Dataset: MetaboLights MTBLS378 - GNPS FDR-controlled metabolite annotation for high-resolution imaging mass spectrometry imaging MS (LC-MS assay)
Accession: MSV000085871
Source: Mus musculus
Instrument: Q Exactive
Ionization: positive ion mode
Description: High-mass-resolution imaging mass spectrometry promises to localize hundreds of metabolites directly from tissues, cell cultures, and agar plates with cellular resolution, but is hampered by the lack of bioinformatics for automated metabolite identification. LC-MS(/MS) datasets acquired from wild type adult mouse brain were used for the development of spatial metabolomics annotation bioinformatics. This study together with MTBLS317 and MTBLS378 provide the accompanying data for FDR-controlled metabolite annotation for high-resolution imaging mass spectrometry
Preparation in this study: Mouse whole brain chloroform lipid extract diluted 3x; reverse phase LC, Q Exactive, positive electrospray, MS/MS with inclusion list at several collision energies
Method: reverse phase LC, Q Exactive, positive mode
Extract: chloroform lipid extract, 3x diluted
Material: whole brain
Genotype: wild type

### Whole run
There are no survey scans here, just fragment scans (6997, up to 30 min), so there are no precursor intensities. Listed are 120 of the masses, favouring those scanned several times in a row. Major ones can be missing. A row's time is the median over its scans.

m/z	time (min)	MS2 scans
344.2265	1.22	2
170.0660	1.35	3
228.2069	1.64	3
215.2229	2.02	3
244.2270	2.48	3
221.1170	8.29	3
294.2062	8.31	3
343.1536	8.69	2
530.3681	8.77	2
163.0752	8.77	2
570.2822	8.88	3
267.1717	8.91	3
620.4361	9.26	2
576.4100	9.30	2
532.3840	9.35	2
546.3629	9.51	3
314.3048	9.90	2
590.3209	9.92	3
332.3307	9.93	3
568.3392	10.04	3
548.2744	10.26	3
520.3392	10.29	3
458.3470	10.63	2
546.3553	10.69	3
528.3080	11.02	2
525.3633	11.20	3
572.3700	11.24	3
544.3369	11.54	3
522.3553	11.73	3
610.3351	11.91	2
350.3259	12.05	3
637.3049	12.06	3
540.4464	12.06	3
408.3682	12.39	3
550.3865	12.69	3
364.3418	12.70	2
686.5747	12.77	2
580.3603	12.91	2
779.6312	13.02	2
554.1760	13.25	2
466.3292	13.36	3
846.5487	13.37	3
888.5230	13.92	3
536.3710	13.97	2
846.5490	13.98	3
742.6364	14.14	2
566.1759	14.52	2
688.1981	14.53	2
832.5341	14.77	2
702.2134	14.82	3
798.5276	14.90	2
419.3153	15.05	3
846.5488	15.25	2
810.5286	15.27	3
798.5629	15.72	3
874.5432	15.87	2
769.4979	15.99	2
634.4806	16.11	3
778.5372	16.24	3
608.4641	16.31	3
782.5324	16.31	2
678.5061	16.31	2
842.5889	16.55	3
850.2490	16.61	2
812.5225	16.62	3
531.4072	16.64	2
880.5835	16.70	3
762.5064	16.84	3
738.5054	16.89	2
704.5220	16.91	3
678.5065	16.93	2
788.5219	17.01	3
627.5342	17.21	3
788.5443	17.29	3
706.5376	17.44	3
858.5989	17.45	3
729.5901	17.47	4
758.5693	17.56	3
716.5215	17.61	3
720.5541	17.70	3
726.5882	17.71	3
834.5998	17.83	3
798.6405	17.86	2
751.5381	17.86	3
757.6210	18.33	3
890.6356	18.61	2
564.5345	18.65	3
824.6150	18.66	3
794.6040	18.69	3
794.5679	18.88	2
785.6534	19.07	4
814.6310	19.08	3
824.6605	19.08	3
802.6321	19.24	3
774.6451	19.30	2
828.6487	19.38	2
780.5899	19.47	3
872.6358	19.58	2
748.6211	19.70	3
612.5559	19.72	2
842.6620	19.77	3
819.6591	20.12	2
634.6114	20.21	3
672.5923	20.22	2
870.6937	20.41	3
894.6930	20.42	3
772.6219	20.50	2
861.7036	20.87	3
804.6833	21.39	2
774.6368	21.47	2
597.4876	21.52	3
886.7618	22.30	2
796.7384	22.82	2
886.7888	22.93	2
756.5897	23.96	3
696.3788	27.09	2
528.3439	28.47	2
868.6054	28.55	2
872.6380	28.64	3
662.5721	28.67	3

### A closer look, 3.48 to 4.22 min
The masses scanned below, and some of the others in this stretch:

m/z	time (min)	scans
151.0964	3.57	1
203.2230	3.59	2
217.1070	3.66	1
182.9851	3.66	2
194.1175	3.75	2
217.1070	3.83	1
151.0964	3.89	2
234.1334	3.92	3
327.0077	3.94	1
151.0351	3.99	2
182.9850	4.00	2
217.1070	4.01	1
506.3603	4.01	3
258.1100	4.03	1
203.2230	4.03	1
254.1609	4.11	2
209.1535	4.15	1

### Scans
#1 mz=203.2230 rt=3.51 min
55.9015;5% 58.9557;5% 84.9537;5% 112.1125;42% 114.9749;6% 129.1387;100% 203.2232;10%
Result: Tentatively Spermine, NCCCNCCCCNCCCN (C10H26N4, [M+H]+). Likely class: Organonitrogen compounds.
Chance of each structure for C10H26N4 [M+H]+: 0.61 Spermine, NCCCNCCCCNCCCN; 0.17 Thermospermine, NCCCCNCCCNCCCN; 0.22 none of these
Annotated peaks: 129.1387 = C7H17N2+ (C3H10N2 lost); 203.2232 = C10H27N4+ precursor

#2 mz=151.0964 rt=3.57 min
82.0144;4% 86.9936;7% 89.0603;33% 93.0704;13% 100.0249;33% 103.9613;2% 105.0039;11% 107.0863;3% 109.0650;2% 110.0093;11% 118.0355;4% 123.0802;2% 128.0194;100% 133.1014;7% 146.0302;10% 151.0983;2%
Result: The ion is C6H15O4+. Much of the strong signal is not assigned to this ion.

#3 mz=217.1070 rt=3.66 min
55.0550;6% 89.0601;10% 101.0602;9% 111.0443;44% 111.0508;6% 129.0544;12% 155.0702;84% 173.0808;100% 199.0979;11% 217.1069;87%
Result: Tentatively Lactone G (AA-DEG), O=C1CCCCC(=O)OCCOCCO1 (C10H16O5, [M+H]+). A better scan would help confirm this.
Chance of each structure for C10H16O5 [M+H]+: 0.58 Lactone G (AA-DEG), O=C1CCCCC(=O)OCCOCCO1; 0.42 none of these
Annotated peaks: 55.0550 = C4H7+; 89.0601 = C4H9O2+; 101.0602 = C5H9O2+; 111.0443 = C6H7O2+; 129.0544 = C6H9O3+ (C4H8O2 lost); 155.0702 = C8H11O3+ (C2H6O2 lost); 173.0808 = C8H13O4+ (C2H4O lost); 199.0979 = C10H15O4+ (H2O lost); 217.1069 = C10H17O5+ precursor

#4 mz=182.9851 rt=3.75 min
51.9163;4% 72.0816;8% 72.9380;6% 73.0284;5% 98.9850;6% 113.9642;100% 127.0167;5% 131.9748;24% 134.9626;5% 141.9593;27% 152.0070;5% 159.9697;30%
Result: Reads as inorganic or metal-containing ion.

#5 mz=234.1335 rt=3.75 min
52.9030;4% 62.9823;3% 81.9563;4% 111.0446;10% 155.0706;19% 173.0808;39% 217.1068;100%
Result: The ion is C10H20NO5+. A better scan would help confirm this.

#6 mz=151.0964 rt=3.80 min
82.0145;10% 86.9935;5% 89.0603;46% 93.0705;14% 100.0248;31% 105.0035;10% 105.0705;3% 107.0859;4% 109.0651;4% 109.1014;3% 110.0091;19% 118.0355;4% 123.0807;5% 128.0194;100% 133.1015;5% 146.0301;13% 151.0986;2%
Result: The ion is C6H15O4+. Much of the strong signal is not assigned to this ion.

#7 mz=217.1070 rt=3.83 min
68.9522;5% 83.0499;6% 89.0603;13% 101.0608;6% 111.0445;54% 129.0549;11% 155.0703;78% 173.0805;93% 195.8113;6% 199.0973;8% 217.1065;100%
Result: The ion is C10H17O5+.
Annotated peaks: 83.0499 = C5H7O+; 89.0603 = C4H9O2+; 101.0608 = C5H9O2+; 111.0445 = C6H7O2+; 129.0549 = C6H9O3+ (C4H8O2 lost); 155.0703 = C8H11O3+ (C2H6O2 lost); 199.0973 = C10H15O4+ (H2O lost); 217.1065 = C10H17O5+ precursor

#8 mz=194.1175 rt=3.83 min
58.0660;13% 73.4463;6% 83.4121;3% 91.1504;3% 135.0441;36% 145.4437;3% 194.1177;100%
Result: Tentatively (4-carboxyphenyl)methyl-trimethylazanium, C[N+](C)(C)Cc1ccc(C(=O)O)cc1 or a related isomer (C11H16NO2, [M]+).
Chance of each structure for C11H16NO2 [M]+: 0.35 (4-carboxyphenyl)methyl-trimethylazanium, C[N+](C)(C)Cc1ccc(C(=O)O)cc1; 0.06 (3-carboxyphenyl)methyl-trimethylazanium, C[N+](C)(C)Cc1cccc(C(=O)O)c1; 0.59 none of these
Annotated peaks: 58.0660 = C3H8N+; 135.0441 = C8H7O2+ (C3H9N lost); 194.1177 = C11H16NO2+ precursor

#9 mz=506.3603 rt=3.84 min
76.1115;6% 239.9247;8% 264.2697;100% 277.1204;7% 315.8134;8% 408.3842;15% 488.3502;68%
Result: Likely the lipid CerP 26:1;O2 (C26H52NO6P, [M+H]+).
Annotated peaks: 264.2697 = C18H34N+; 277.1204 = C12H22O5P+; 408.3842 = C26H50NO2+ (H3PO4 lost); 488.3502 = C26H51NO5P+ (H2O lost)

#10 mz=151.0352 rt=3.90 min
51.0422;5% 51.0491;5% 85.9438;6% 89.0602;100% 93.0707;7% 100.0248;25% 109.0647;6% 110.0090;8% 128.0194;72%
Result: No confident formula. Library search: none.

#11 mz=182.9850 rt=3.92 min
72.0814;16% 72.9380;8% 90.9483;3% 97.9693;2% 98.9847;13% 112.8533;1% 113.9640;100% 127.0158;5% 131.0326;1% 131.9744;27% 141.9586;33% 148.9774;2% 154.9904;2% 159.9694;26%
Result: Reads as inorganic or metal-containing ion.

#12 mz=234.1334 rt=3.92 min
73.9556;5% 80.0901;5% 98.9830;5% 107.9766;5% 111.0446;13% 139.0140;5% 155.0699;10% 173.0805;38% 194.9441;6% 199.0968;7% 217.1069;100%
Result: The ion is C10H20NO5+. A better scan would help confirm this.

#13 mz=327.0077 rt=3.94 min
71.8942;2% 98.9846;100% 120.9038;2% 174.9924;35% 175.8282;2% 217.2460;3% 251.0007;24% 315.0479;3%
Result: Ion formula probably C9H19Cl3O4P+.
Chance of each structure for C9H18Cl3O4P [M+H]+: 0.19 Tris(2-chloropropyl) phosphate, CC(Cl)COP(=O)(OCC(C)Cl)OCC(C)Cl; 0.17 Tris(1-chloro-2-propyl)phosphate, CC(CCl)OP(=O)(OC(C)CCl)OC(C)CCl; 0.06 bis(1-chloropropan-2-yl) 2-chloropropyl phosphate, CC(Cl)COP(=O)(OC(C)CCl)OC(C)CCl; 0.04 1-chloropropan-2-yl bis(2-chloropropyl) phosphate, CC(Cl)COP(=O)(OCC(C)Cl)OC(C)CCl; 0.04 Tris(3-chloropropyl) phosphate, O=P(OCCCCl)(OCCCCl)OCCCCl; 0.50 none of these

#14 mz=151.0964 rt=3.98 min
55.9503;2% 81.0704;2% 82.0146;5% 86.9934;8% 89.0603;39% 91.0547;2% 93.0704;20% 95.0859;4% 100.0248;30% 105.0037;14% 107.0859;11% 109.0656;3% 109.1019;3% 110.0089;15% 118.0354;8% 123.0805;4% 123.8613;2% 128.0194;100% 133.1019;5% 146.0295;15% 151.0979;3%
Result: The ion is C6H15O4+. Much of the strong signal is not assigned to this ion.

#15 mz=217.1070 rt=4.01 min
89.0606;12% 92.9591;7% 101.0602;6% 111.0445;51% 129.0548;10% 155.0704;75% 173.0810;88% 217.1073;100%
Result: Tentatively Lactone G (AA-DEG), O=C1CCCCC(=O)OCCOCCO1 (C10H16O5, [M+H]+).
Chance of each structure for C10H16O5 [M+H]+: 0.61 Lactone G (AA-DEG), O=C1CCCCC(=O)OCCOCCO1; 0.39 none of these
Annotated peaks: 89.0606 = C4H9O2+; 101.0602 = C5H9O2+; 111.0445 = C6H7O2+; 129.0548 = C6H9O3+ (C4H8O2 lost); 155.0704 = C8H11O3+ (C2H6O2 lost); 173.0810 = C8H13O4+ (C2H4O lost); 217.1073 = C10H17O5+ precursor

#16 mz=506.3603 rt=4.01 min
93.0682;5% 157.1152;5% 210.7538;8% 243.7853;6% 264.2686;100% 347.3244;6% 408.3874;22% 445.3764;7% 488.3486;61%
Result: Ion formula probably C26H53NO6P+. A better scan would help confirm this.
Annotated peaks: 264.2686 = C18H34N+

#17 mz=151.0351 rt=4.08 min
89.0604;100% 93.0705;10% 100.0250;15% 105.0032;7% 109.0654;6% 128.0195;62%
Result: Reads as magnesium adduct ion (MgC5H7N2O2+).

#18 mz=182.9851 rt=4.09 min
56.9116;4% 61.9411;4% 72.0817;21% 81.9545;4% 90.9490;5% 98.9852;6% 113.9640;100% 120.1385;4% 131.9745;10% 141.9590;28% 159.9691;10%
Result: Reads as iron adduct ion (FeC5H7N2O2+).

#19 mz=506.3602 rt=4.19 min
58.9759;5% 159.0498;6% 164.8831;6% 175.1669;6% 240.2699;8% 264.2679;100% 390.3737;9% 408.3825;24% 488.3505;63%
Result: The ion is C26H53NO6P+. A better scan would help confirm this.

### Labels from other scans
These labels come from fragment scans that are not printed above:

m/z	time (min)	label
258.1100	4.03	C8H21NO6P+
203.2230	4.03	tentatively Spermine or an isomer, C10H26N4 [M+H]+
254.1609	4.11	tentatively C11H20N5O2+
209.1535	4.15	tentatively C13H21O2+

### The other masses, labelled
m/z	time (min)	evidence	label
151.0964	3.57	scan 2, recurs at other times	probably C6H15O4+ (the spectrum may be mixed) (perhaps background, or a peak's tail)
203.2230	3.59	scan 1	tentatively Spermine, C10H26N4 [M+H]+
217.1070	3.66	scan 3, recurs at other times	tentatively Lactone G (AA-DEG), C10H16O5 [M+H]+, usually a lab contaminant (perhaps background, or a peak's tail)
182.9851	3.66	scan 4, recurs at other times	probably an inorganic or metal-containing ion (perhaps background, or a peak's tail)
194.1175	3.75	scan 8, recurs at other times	tentatively (4-carboxyphenyl)methyl-trimethylazanium or an isomer, C11H16NO2 [M]+, usually a lab contaminant (perhaps background, or a peak's tail)
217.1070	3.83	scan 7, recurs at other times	C10H17O5+ (perhaps background, or a peak's tail)
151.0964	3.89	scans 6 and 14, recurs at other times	probably C6H15O4+ (the spectrum may be mixed) (perhaps background, or a peak's tail)
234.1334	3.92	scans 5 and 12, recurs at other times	probably C10H20NO5+ (perhaps background, or a peak's tail)
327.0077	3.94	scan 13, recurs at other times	tentatively C9H19Cl3O4P+ (perhaps background, or a peak's tail)
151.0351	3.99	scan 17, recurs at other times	probably a magnesium adduct ion (perhaps background, or a peak's tail)
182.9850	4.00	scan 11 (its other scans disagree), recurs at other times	probably an inorganic or metal-containing ion (perhaps background, or a peak's tail)
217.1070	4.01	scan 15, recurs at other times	tentatively Lactone G (AA-DEG), C10H16O5 [M+H]+, usually a lab contaminant (perhaps background, or a peak's tail)
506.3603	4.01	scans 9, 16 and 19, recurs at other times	likely CerP 26:1;O2, C26H52NO6P [M+H]+, often an added standard (perhaps background, or a peak's tail)